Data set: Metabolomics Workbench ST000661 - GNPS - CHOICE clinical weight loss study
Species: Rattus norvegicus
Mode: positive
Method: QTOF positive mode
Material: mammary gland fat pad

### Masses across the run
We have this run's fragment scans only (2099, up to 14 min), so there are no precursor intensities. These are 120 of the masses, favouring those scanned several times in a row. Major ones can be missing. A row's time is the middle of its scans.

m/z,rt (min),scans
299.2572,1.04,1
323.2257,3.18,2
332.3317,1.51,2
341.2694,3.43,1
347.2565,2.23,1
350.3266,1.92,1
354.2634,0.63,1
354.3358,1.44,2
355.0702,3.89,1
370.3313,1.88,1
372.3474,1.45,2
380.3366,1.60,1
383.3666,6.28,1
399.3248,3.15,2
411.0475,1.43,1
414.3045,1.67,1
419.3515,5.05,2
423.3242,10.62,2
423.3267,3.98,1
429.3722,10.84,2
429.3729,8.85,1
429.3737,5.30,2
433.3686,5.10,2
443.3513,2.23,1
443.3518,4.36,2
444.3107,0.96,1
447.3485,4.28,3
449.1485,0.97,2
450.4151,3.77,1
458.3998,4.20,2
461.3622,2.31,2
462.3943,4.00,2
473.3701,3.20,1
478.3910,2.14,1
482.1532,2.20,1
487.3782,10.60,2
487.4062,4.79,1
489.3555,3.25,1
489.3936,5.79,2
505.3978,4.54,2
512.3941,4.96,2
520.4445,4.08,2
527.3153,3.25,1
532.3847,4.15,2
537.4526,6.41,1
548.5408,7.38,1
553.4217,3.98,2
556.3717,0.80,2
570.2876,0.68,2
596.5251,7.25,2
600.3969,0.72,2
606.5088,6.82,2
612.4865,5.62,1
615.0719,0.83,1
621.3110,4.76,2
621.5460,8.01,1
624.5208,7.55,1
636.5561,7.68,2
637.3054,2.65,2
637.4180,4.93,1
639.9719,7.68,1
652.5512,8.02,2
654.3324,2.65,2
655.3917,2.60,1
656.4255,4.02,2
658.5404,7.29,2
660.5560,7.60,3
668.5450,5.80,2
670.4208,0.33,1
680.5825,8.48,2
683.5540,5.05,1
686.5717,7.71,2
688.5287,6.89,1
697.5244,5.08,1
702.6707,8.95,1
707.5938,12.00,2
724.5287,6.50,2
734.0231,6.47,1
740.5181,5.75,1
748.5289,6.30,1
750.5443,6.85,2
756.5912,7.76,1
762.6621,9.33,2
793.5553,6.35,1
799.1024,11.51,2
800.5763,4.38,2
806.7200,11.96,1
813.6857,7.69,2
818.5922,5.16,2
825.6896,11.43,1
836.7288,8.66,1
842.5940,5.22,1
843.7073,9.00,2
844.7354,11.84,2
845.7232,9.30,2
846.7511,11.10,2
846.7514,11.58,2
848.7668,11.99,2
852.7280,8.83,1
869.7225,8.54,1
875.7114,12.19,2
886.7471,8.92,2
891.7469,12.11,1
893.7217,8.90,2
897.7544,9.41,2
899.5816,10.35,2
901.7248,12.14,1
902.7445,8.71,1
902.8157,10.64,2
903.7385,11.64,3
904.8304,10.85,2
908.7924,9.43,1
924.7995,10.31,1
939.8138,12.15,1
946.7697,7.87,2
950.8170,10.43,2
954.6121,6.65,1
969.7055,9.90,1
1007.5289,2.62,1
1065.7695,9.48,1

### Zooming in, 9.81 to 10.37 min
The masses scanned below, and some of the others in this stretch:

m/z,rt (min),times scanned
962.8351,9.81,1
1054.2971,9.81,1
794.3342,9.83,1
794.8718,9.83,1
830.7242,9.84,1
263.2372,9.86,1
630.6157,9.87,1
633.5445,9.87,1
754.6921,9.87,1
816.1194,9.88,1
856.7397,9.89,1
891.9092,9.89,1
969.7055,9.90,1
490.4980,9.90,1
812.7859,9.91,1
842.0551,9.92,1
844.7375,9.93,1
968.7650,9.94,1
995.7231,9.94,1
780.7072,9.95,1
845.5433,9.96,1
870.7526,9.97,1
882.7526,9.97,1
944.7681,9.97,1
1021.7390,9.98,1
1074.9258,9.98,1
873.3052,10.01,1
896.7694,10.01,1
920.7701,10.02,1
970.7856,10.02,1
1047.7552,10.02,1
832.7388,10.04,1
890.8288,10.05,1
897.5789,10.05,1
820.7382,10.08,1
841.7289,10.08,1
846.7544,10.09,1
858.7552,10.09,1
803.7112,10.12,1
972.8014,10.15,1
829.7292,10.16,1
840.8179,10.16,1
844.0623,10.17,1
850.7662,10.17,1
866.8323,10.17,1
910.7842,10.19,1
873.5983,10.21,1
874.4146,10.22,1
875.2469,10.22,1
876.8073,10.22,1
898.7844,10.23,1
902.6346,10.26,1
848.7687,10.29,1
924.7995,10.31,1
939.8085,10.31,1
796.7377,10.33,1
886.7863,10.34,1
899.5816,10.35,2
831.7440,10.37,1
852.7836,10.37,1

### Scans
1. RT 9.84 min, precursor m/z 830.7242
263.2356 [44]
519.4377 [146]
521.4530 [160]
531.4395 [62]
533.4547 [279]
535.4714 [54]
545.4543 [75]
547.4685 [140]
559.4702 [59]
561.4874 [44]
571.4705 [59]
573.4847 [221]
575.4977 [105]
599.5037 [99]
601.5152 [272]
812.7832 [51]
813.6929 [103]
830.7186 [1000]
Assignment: triacylglycerol; TG 49:4; C52H92O6; [M+NH4]+.
Annotated peaks: m/z 263.2356 C18H31O+ | m/z 519.4377 C33H59O4+ | m/z 531.4395 C34H59O4+ | m/z 533.4547 C34H61O4+ | m/z 535.4714 C34H63O4+ | m/z 545.4543 C35H61O4+ | m/z 559.4702 C36H63O4+ | m/z 561.4874 C36H65O4+ | m/z 571.4705 C37H63O4+ | m/z 573.4847 C37H65O4+ | m/z 599.5037 C39H67O4+ | m/z 813.6929 C52H93O6+ | m/z 830.7186 C52H96NO6+ precursor

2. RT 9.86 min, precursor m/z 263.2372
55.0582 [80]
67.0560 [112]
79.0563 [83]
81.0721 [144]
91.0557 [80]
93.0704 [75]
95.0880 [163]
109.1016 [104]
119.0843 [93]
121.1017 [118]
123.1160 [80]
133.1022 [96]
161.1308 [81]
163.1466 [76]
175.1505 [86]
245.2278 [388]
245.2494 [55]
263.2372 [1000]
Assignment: Ion formula C18H31O+; adduct and structure open. This scan alone may not settle the call.

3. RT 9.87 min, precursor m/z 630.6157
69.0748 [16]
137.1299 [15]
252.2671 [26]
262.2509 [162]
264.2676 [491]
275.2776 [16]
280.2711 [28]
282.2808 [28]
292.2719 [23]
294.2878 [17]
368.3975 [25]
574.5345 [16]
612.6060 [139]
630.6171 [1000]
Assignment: [M+H-H2O]+ of Cer 42:2;O2, C42H81NO3 (rule-based lipid annotation). Sum composition; the individual chains are not resolved.
Annotated peaks: m/z 252.2671 C17H34N+ | m/z 264.2676 C18H34N+ | m/z 282.2808 C18H36NO+ | m/z 612.6060 C42H78NO+ | m/z 630.6171 C42H80NO2+ precursor

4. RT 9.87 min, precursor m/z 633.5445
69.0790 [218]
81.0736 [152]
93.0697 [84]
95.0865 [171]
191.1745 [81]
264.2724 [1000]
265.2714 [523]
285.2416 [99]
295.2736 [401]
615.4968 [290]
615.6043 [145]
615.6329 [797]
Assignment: Small ions: 95.0865 C7H11+, 93.0697 C7H9+.

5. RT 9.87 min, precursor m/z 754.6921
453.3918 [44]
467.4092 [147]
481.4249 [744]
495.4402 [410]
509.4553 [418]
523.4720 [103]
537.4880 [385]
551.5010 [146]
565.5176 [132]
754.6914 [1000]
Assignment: Level 3: TG 43:0 | C46H88O6 | [M+NH4]+. Sum composition; the individual chains are not resolved.
Annotated peaks: m/z 453.3918 C28H53O4+ | m/z 467.4092 C29H55O4+ | m/z 481.4249 C30H57O4+ | m/z 495.4402 C31H59O4+ | m/z 509.4553 C32H61O4+ | m/z 523.4720 C33H63O4+ | m/z 537.4880 C34H65O4+ | m/z 551.5010 C35H67O4+ | m/z 565.5176 C36H69O4+ | m/z 754.6914 C46H92NO6+ precursor

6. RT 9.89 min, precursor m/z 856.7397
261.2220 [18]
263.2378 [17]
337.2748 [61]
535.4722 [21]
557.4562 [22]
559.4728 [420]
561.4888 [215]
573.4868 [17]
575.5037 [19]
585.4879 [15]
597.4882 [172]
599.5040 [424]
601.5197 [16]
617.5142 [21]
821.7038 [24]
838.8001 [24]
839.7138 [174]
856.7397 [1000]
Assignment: Lipid: TG 51:5 (C54H94O6, [M+NH4]+).
Annotated peaks: m/z 261.2220 C18H29O+ | m/z 263.2378 C18H31O+ | m/z 337.2748 C21H37O3+ | m/z 535.4722 C34H63O4+ | m/z 557.4562 C36H61O4+ | m/z 559.4728 C36H63O4+ | m/z 561.4888 C36H65O4+ | m/z 575.5037 C37H67O4+ | m/z 597.4882 C39H65O4+ | m/z 599.5040 C39H67O4+ | m/z 617.5142 C39H69O5+ | m/z 821.7038 C54H93O5+ | m/z 839.7138 C54H95O6+ | m/z 856.7397 C54H98NO6+ precursor

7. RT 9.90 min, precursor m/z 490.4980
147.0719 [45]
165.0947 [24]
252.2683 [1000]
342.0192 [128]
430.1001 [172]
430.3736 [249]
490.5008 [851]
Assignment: Tentative formulas, best first: C33H64NO+, score 0.56.

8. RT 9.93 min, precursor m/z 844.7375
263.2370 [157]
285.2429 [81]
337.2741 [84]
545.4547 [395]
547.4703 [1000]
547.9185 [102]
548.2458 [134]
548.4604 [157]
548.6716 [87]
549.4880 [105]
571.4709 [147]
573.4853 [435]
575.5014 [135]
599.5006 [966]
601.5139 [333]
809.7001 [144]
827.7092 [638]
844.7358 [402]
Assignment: triacylglycerol; TG 50:4; C53H94O6; [M+NH4]+.
Annotated peaks: m/z 263.2370 C18H31O+ | m/z 285.2429 C17H33O3+ | m/z 337.2741 C21H37O3+ | m/z 545.4547 C35H61O4+ | m/z 547.4703 C35H63O4+ | m/z 549.4880 C35H65O4+ | m/z 571.4709 C37H63O4+ | m/z 573.4853 C37H65O4+ | m/z 575.5014 C37H67O4+ | m/z 599.5006 C39H67O4+ | m/z 809.7001 C53H93O5+ | m/z 827.7092 C53H95O6+ | m/z 844.7358 C53H98NO6+ precursor

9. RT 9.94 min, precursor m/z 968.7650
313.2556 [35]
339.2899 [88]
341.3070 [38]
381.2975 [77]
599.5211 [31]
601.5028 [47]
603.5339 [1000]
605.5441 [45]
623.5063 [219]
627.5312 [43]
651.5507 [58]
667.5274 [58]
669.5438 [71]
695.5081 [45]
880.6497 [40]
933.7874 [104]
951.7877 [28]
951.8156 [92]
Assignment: Lipid: TG 60:12 (C63H98O6, [M+NH4]+).
Annotated peaks: m/z 339.2899 C21H39O3+ | m/z 601.5028 C42H65O2+ | m/z 603.5339 C39H71O4+ | m/z 623.5063 C41H67O4+ | m/z 627.5312 C41H71O4+ | m/z 651.5507 C47H71O+ | m/z 667.5274 C43H71O5+ | m/z 669.5438 C43H73O5+ | m/z 695.5081 C47H67O4+

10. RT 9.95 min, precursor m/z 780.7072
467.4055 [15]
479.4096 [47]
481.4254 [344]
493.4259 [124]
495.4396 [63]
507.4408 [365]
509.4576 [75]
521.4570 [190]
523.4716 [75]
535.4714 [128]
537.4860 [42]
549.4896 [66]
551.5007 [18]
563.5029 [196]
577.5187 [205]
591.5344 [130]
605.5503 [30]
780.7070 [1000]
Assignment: Lipid: TG 45:1 (C48H90O6, [M+NH4]+). Sum composition; the individual chains are not resolved.
Annotated peaks: m/z 479.4096 C30H55O4+ | m/z 481.4254 C30H57O4+ | m/z 493.4259 C31H57O4+ | m/z 495.4396 C31H59O4+ | m/z 507.4408 C32H59O4+ | m/z 509.4576 C32H61O4+ | m/z 521.4570 C33H61O4+ | m/z 523.4716 C33H63O4+ | m/z 535.4714 C34H63O4+ | m/z 537.4860 C34H65O4+ | m/z 549.4896 C35H65O4+ | m/z 551.5007 C35H67O4+ | m/z 563.5029 C36H67O4+ | m/z 577.5187 C37H69O4+ | m/z 591.5344 C38H71O4+ | m/z 605.5503 C39H73O4+ | m/z 780.7070 C48H94NO6+ precursor

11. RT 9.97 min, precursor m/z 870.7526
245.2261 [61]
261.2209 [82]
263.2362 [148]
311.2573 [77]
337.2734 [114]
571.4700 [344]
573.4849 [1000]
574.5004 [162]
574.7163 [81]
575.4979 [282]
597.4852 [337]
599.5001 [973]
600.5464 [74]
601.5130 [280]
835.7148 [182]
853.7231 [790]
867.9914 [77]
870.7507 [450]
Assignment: Level 3: TG 52:5 | C55H96O6 | [M+NH4]+. Only the total of carbons and double bonds is known.
Annotated peaks: m/z 245.2261 C18H29+ | m/z 261.2209 C18H29O+ | m/z 263.2362 C18H31O+ | m/z 311.2573 C19H35O3+ | m/z 337.2734 C21H37O3+ | m/z 571.4700 C37H63O4+ | m/z 573.4849 C37H65O4+ | m/z 574.5004 C37H66O4+• | m/z 597.4852 C39H65O4+ | m/z 599.5001 C39H67O4+ | m/z 835.7148 C55H95O5+ | m/z 853.7231 C55H97O6+ | m/z 870.7507 C55H100NO6+ precursor

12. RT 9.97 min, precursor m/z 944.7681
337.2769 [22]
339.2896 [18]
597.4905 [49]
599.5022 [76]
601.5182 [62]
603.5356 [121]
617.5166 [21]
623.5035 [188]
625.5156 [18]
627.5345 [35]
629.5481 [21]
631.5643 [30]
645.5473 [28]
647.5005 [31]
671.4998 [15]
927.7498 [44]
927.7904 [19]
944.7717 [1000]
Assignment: [M+NH4]+ of TG 58:10, C61H98O6 (rule-based lipid annotation).
Annotated peaks: m/z 337.2769 C24H35N+• | m/z 339.2896 C21H39O3+ | m/z 597.4905 C39H65O4+ | m/z 599.5022 C39H67O4+ | m/z 601.5182 C39H69O4+ | m/z 603.5356 C39H71O4+ | m/z 617.5166 C39H69O5+ | m/z 623.5035 C41H67O4+ | m/z 625.5156 C41H69O4+ | m/z 627.5345 C41H71O4+ | m/z 629.5481 C41H73O4+ | m/z 631.5643 C41H75O4+ | m/z 645.5473 C41H73O5+ | m/z 647.5005 C43H67O4+ | m/z 671.4998 C45H67O4+ | m/z 927.7498 C61H99O6+ | m/z 944.7717 C61H102NO6+ precursor

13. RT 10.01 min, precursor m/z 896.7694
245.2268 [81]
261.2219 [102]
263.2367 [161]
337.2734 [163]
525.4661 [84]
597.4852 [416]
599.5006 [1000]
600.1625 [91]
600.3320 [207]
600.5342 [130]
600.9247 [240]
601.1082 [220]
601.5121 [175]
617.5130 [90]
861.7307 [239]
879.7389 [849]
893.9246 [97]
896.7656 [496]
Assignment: Level 3: TG 54:6 | C57H98O6 | [M+NH4]+.
Annotated peaks: m/z 245.2268 C18H29+ | m/z 261.2219 C18H29O+ | m/z 263.2367 C18H31O+ | m/z 337.2734 C21H37O3+ | m/z 525.4661 C36H61O2+ | m/z 597.4852 C39H65O4+ | m/z 599.5006 C39H67O4+ | m/z 600.5342 C39H70NO3+ | m/z 617.5130 C39H69O5+ | m/z 861.7307 C57H97O5+ | m/z 879.7389 C57H99O6+ | m/z 896.7656 C57H102NO6+ precursor

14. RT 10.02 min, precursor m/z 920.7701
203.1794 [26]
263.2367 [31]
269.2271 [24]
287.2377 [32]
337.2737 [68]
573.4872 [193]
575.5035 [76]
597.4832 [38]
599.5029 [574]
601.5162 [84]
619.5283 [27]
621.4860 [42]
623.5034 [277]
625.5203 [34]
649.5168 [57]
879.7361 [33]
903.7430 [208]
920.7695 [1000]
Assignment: triacylglycerol; TG 56:8; C59H98O6; [M+NH4]+.
Annotated peaks: m/z 203.1794 C15H23+ | m/z 263.2367 C18H31O+ | m/z 269.2271 C20H29+ | m/z 287.2377 C20H31O+ | m/z 337.2737 C21H37O3+ | m/z 573.4872 C37H65O4+ | m/z 575.5035 C37H67O4+ | m/z 599.5029 C39H67O4+ | m/z 601.5162 C39H69O4+ | m/z 619.5283 C39H71O5+ | m/z 621.4860 C41H65O4+ | m/z 623.5034 C41H67O4+ | m/z 625.5203 C41H69O4+ | m/z 649.5168 C43H69O4+ | m/z 903.7430 C59H99O6+ | m/z 920.7695 C59H102NO6+ precursor

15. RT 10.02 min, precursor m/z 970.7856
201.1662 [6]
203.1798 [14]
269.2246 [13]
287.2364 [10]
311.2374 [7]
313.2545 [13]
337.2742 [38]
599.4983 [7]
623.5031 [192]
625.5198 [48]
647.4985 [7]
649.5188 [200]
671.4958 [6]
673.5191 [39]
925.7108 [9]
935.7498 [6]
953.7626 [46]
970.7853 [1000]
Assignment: [M+NH4]+ of TG 60:11, C63H100O6 (rule-based lipid annotation).
Annotated peaks: m/z 203.1798 C15H23+ | m/z 287.2364 C20H31O+ | m/z 313.2545 C22H33O+ | m/z 337.2742 C21H37O3+ | m/z 623.5031 C41H67O4+ | m/z 625.5198 C41H69O4+ | m/z 649.5188 C43H69O4+ | m/z 673.5191 C45H69O4+ | m/z 953.7626 C63H101O6+ | m/z 970.7853 C63H104NO6+ precursor

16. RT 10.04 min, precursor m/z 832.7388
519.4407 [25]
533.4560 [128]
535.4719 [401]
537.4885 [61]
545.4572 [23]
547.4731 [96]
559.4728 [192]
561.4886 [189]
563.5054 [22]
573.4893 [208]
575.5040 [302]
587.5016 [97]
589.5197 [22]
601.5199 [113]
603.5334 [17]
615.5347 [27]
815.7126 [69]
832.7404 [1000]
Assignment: [M+NH4]+ of TG 49:3, C52H94O6 (rule-based lipid annotation). Only the total of carbons and double bonds is known.
Annotated peaks: m/z 519.4407 C33H59O4+ | m/z 533.4560 C34H61O4+ | m/z 535.4719 C34H63O4+ | m/z 537.4885 C34H65O4+ | m/z 545.4572 C35H61O4+ | m/z 547.4731 C35H63O4+ | m/z 559.4728 C36H63O4+ | m/z 561.4886 C36H65O4+ | m/z 563.5054 C36H67O4+ | m/z 573.4893 C37H65O4+ | m/z 575.5040 C37H67O4+ | m/z 587.5016 C38H67O4+ | m/z 589.5197 C38H69O4+ | m/z 601.5199 C39H69O4+ | m/z 603.5334 C39H71O4+ | m/z 615.5347 C40H71O4+ | m/z 815.7126 C52H95O6+ | m/z 832.7404 C52H98NO6+ precursor

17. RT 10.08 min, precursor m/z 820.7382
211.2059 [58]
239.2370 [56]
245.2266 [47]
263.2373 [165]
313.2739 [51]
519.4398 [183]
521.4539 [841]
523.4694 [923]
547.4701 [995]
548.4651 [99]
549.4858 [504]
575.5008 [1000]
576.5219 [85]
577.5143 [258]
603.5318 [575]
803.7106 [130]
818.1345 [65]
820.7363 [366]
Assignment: [M+NH4]+ of TG 48:2, C51H94O6 (rule-based lipid annotation). Only the total of carbons and double bonds is known.
Annotated peaks: m/z 211.2059 C14H27O+ | m/z 239.2370 C16H31O+ | m/z 245.2266 C18H29+ | m/z 263.2373 C18H31O+ | m/z 313.2739 C19H37O3+ | m/z 519.4398 C33H59O4+ | m/z 521.4539 C33H61O4+ | m/z 523.4694 C33H63O4+ | m/z 547.4701 C35H63O4+ | m/z 548.4651 C34H62NO4+ | m/z 549.4858 C35H65O4+ | m/z 575.5008 C37H67O4+ | m/z 576.5219 C33H70NO6+ | m/z 603.5318 C39H71O4+ | m/z 803.7106 C51H95O6+ | m/z 820.7363 C51H98NO6+ precursor

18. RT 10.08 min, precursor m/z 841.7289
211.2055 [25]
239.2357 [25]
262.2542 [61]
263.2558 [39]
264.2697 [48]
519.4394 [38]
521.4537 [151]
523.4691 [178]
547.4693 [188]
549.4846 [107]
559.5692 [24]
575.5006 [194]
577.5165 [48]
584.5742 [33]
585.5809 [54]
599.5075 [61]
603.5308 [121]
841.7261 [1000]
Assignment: Tentative composition C54H97O6+.
Annotated peaks: m/z 211.2055 C14H27O+ | m/z 239.2357 C16H31O+ | m/z 519.4394 C33H59O4+ | m/z 521.4537 C33H61O4+ | m/z 523.4691 C33H63O4+ | m/z 547.4693 C35H63O4+ | m/z 549.4846 C35H65O4+ | m/z 575.5006 C37H67O4+ | m/z 577.5165 C37H69O4+ | m/z 585.5809 C37H77O4+ | m/z 599.5075 C39H67O4+ | m/z 841.7261 C54H97O6+ precursor

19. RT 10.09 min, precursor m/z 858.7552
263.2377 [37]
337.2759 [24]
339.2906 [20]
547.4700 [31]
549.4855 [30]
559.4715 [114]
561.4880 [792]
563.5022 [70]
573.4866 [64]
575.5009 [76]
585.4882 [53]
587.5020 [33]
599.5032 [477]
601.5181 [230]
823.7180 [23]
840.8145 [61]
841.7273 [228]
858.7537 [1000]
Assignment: triacylglycerol; TG 51:4; C54H96O6; [M+NH4]+.
Annotated peaks: m/z 263.2377 C18H31O+ | m/z 559.4715 C36H63O4+ | m/z 561.4880 C36H65O4+ | m/z 563.5022 C36H67O4+ | m/z 573.4866 C37H65O4+ | m/z 575.5009 C37H67O4+ | m/z 585.4882 C38H65O4+ | m/z 587.5020 C38H67O4+ | m/z 599.5032 C39H67O4+ | m/z 601.5181 C39H69O4+ | m/z 841.7273 C54H97O6+ | m/z 858.7537 C54H100NO6+ precursor

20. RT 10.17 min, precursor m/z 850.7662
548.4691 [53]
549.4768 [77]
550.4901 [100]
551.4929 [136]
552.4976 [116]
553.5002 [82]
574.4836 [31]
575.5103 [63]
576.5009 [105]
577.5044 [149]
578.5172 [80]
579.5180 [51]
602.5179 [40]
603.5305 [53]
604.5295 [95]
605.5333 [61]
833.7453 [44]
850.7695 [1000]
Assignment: Losses from the precursor: NH3 to 833.7453. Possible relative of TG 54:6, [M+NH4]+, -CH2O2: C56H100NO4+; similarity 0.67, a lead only.

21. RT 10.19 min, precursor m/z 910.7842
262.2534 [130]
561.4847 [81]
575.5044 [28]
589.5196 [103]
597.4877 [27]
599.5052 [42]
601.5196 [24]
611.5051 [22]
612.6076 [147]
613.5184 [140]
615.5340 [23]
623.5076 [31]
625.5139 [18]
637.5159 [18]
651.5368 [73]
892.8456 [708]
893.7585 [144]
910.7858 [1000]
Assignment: Ion formula C58H104NO6+; adduct and structure open. Class: Glycerolipids.
Annotated peaks: m/z 262.2534 C18H32N+ | m/z 561.4847 C36H65O4+ | m/z 589.5196 C38H69O4+ | m/z 599.5052 C39H67O4+ | m/z 612.6076 C42H78NO+ | m/z 613.5184 C40H69O4+ | m/z 623.5076 C41H67O4+ | m/z 651.5368 C43H71O4+ | m/z 893.7585 C58H101O6+ | m/z 910.7858 C58H104NO6+ precursor

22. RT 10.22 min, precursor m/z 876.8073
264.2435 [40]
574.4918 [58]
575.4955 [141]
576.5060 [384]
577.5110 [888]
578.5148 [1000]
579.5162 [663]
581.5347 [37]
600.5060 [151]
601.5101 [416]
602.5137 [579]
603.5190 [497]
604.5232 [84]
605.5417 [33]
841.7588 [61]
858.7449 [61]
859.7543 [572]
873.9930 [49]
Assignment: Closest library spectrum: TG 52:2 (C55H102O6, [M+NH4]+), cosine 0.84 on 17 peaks; too weak to name it.

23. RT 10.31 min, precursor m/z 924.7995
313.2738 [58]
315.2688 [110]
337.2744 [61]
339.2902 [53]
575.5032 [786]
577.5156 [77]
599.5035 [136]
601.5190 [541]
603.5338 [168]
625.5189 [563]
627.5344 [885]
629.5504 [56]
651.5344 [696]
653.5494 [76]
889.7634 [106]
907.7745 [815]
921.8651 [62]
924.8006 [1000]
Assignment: Lipid: TG 56:6 (C59H102O6, [M+NH4]+).
Annotated peaks: m/z 313.2738 C19H37O3+ | m/z 315.2688 C22H35O+ | m/z 337.2744 C21H37O3+ | m/z 339.2902 C21H39O3+ | m/z 575.5032 C37H67O4+ | m/z 577.5156 C37H69O4+ | m/z 599.5035 C39H67O4+ | m/z 601.5190 C39H69O4+ | m/z 603.5338 C39H71O4+ | m/z 625.5189 C41H69O4+ | m/z 627.5344 C41H71O4+ | m/z 629.5504 C41H73O4+ | m/z 651.5344 C43H71O4+ | m/z 653.5494 C43H73O4+ | m/z 889.7634 C59H101O5+ | m/z 907.7745 C59H103O6+ | m/z 924.8006 C59H106NO6+ precursor

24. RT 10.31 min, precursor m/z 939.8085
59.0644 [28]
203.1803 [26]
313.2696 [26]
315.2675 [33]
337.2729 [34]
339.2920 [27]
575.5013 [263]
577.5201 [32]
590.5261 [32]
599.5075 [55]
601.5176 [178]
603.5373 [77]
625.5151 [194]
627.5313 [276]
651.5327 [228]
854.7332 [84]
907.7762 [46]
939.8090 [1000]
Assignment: Tentative composition C59H107N2O6+. This ion alone may not settle the call.
Annotated peaks: m/z 203.1803 C15H23+ | m/z 315.2675 C22H35O+ | m/z 337.2729 C21H37O3+ | m/z 577.5201 C37H69O4+ | m/z 599.5075 C39H67O4+ | m/z 603.5373 C39H71O4+ | m/z 854.7332 C58H96NO3+ | m/z 939.8090 C59H107N2O6+ precursor

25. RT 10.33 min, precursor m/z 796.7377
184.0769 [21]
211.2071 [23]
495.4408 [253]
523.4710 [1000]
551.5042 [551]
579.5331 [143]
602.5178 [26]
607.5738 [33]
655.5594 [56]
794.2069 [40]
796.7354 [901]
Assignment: Level 3: TG 46:0 | C49H94O6 | [M+NH4]+.
Annotated peaks: m/z 495.4408 C31H59O4+ | m/z 523.4710 C33H63O4+ | m/z 551.5042 C35H67O4+ | m/z 579.5331 C37H71O4+ | m/z 796.7354 C49H98NO6+ precursor

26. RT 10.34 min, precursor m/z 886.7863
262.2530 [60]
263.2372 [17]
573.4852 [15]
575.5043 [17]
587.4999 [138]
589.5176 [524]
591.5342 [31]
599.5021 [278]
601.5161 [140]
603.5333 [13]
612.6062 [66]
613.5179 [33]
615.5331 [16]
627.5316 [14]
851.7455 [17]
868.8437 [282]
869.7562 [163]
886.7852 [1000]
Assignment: triacylglycerol; TG 53:4; C56H100O6; [M+NH4]+. Sum composition; the individual chains are not resolved.
Annotated peaks: m/z 262.2530 C18H32N+ | m/z 587.4999 C38H67O4+ | m/z 589.5176 C38H69O4+ | m/z 591.5342 C38H71O4+ | m/z 599.5021 C39H67O4+ | m/z 601.5161 C39H69O4+ | m/z 612.6062 C42H78NO+ | m/z 613.5179 C40H69O4+ | m/z 869.7562 C56H101O6+ | m/z 886.7852 C56H104NO6+ precursor

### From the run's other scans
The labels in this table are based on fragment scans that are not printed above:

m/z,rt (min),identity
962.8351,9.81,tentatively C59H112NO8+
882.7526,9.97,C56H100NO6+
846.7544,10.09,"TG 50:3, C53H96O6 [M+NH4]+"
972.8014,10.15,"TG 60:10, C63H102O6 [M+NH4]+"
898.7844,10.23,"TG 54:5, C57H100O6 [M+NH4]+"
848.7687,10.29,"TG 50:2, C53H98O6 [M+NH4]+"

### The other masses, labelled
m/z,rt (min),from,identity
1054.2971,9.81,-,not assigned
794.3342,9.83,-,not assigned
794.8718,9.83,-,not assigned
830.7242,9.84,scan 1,"TG 49:4, C52H92O6 [M+NH4]+"
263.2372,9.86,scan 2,probably C18H31O+
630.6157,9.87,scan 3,"Cer 42:2;O2, C42H81NO3 [M+H-H2O]+"
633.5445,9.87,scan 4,not assigned
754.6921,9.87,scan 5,"TG 43:0, C46H88O6 [M+NH4]+"
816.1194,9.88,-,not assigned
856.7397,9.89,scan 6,"TG 51:5, C54H94O6 [M+NH4]+"
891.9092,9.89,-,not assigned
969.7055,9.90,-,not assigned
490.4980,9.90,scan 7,not assigned
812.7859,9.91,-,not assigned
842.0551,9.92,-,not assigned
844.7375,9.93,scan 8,"TG 50:4, C53H94O6 [M+NH4]+"
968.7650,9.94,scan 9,"TG 60:12, C63H98O6 [M+NH4]+"
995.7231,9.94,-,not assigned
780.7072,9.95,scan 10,"TG 45:1, C48H90O6 [M+NH4]+"
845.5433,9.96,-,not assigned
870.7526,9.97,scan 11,"TG 52:5, C55H96O6 [M+NH4]+"
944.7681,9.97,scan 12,"TG 58:10, C61H98O6 [M+NH4]+"
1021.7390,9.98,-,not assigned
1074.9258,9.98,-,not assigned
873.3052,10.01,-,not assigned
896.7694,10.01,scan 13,"TG 54:6, C57H98O6 [M+NH4]+"
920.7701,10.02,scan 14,"TG 56:8, C59H98O6 [M+NH4]+"
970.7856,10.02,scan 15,"TG 60:11, C63H100O6 [M+NH4]+"
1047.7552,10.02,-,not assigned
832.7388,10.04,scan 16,"TG 49:3, C52H94O6 [M+NH4]+"
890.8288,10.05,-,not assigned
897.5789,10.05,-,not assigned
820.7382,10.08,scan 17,"TG 48:2, C51H94O6 [M+NH4]+"
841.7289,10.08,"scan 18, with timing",probably [M+H]+ of the molecule that gives 858.7552 (TG 51:4)
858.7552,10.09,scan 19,"TG 51:4, C54H96O6 [M+NH4]+"
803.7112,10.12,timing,probably [M+H]+ of the molecule that gives 820.7382 (TG 48:2)
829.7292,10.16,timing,probably [M+H]+ of the molecule that gives 846.7544 (TG 50:3)
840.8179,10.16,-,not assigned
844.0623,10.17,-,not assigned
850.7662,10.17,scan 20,not assigned
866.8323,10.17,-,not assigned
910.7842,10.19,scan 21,C58H104NO6+
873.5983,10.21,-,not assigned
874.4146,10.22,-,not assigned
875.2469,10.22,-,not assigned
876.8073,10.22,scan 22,not assigned
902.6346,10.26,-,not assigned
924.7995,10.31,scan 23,"TG 56:6, C59H102O6 [M+NH4]+"
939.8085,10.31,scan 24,tentatively C59H107N2O6+
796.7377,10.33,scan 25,"TG 46:0, C49H94O6 [M+NH4]+"
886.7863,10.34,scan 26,"TG 53:4, C56H100O6 [M+NH4]+"
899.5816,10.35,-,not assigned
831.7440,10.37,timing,probably [M+H]+ of the molecule that gives 848.7687 (TG 50:2)
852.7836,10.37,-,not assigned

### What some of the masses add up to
- At 10.08 min, 2 masses probably come from one molecule, TG 48:2 (C51H94O6): 820.7382 [M+NH4]+ and 803.7112 [M+H]+.
- At 10.09 min, 2 masses probably come from one molecule, TG 50:3 (C53H96O6): 846.7544 [M+NH4]+ and 829.7292 [M+H]+.
- At 10.09 min, 2 masses probably come from one molecule, TG 51:4 (C54H96O6): 858.7552 [M+NH4]+ and 841.7289 [M+H]+.
- At 10.29 min, 2 masses probably come from one molecule, TG 50:2 (C53H98O6): 848.7687 [M+NH4]+ and 831.7440 [M+H]+.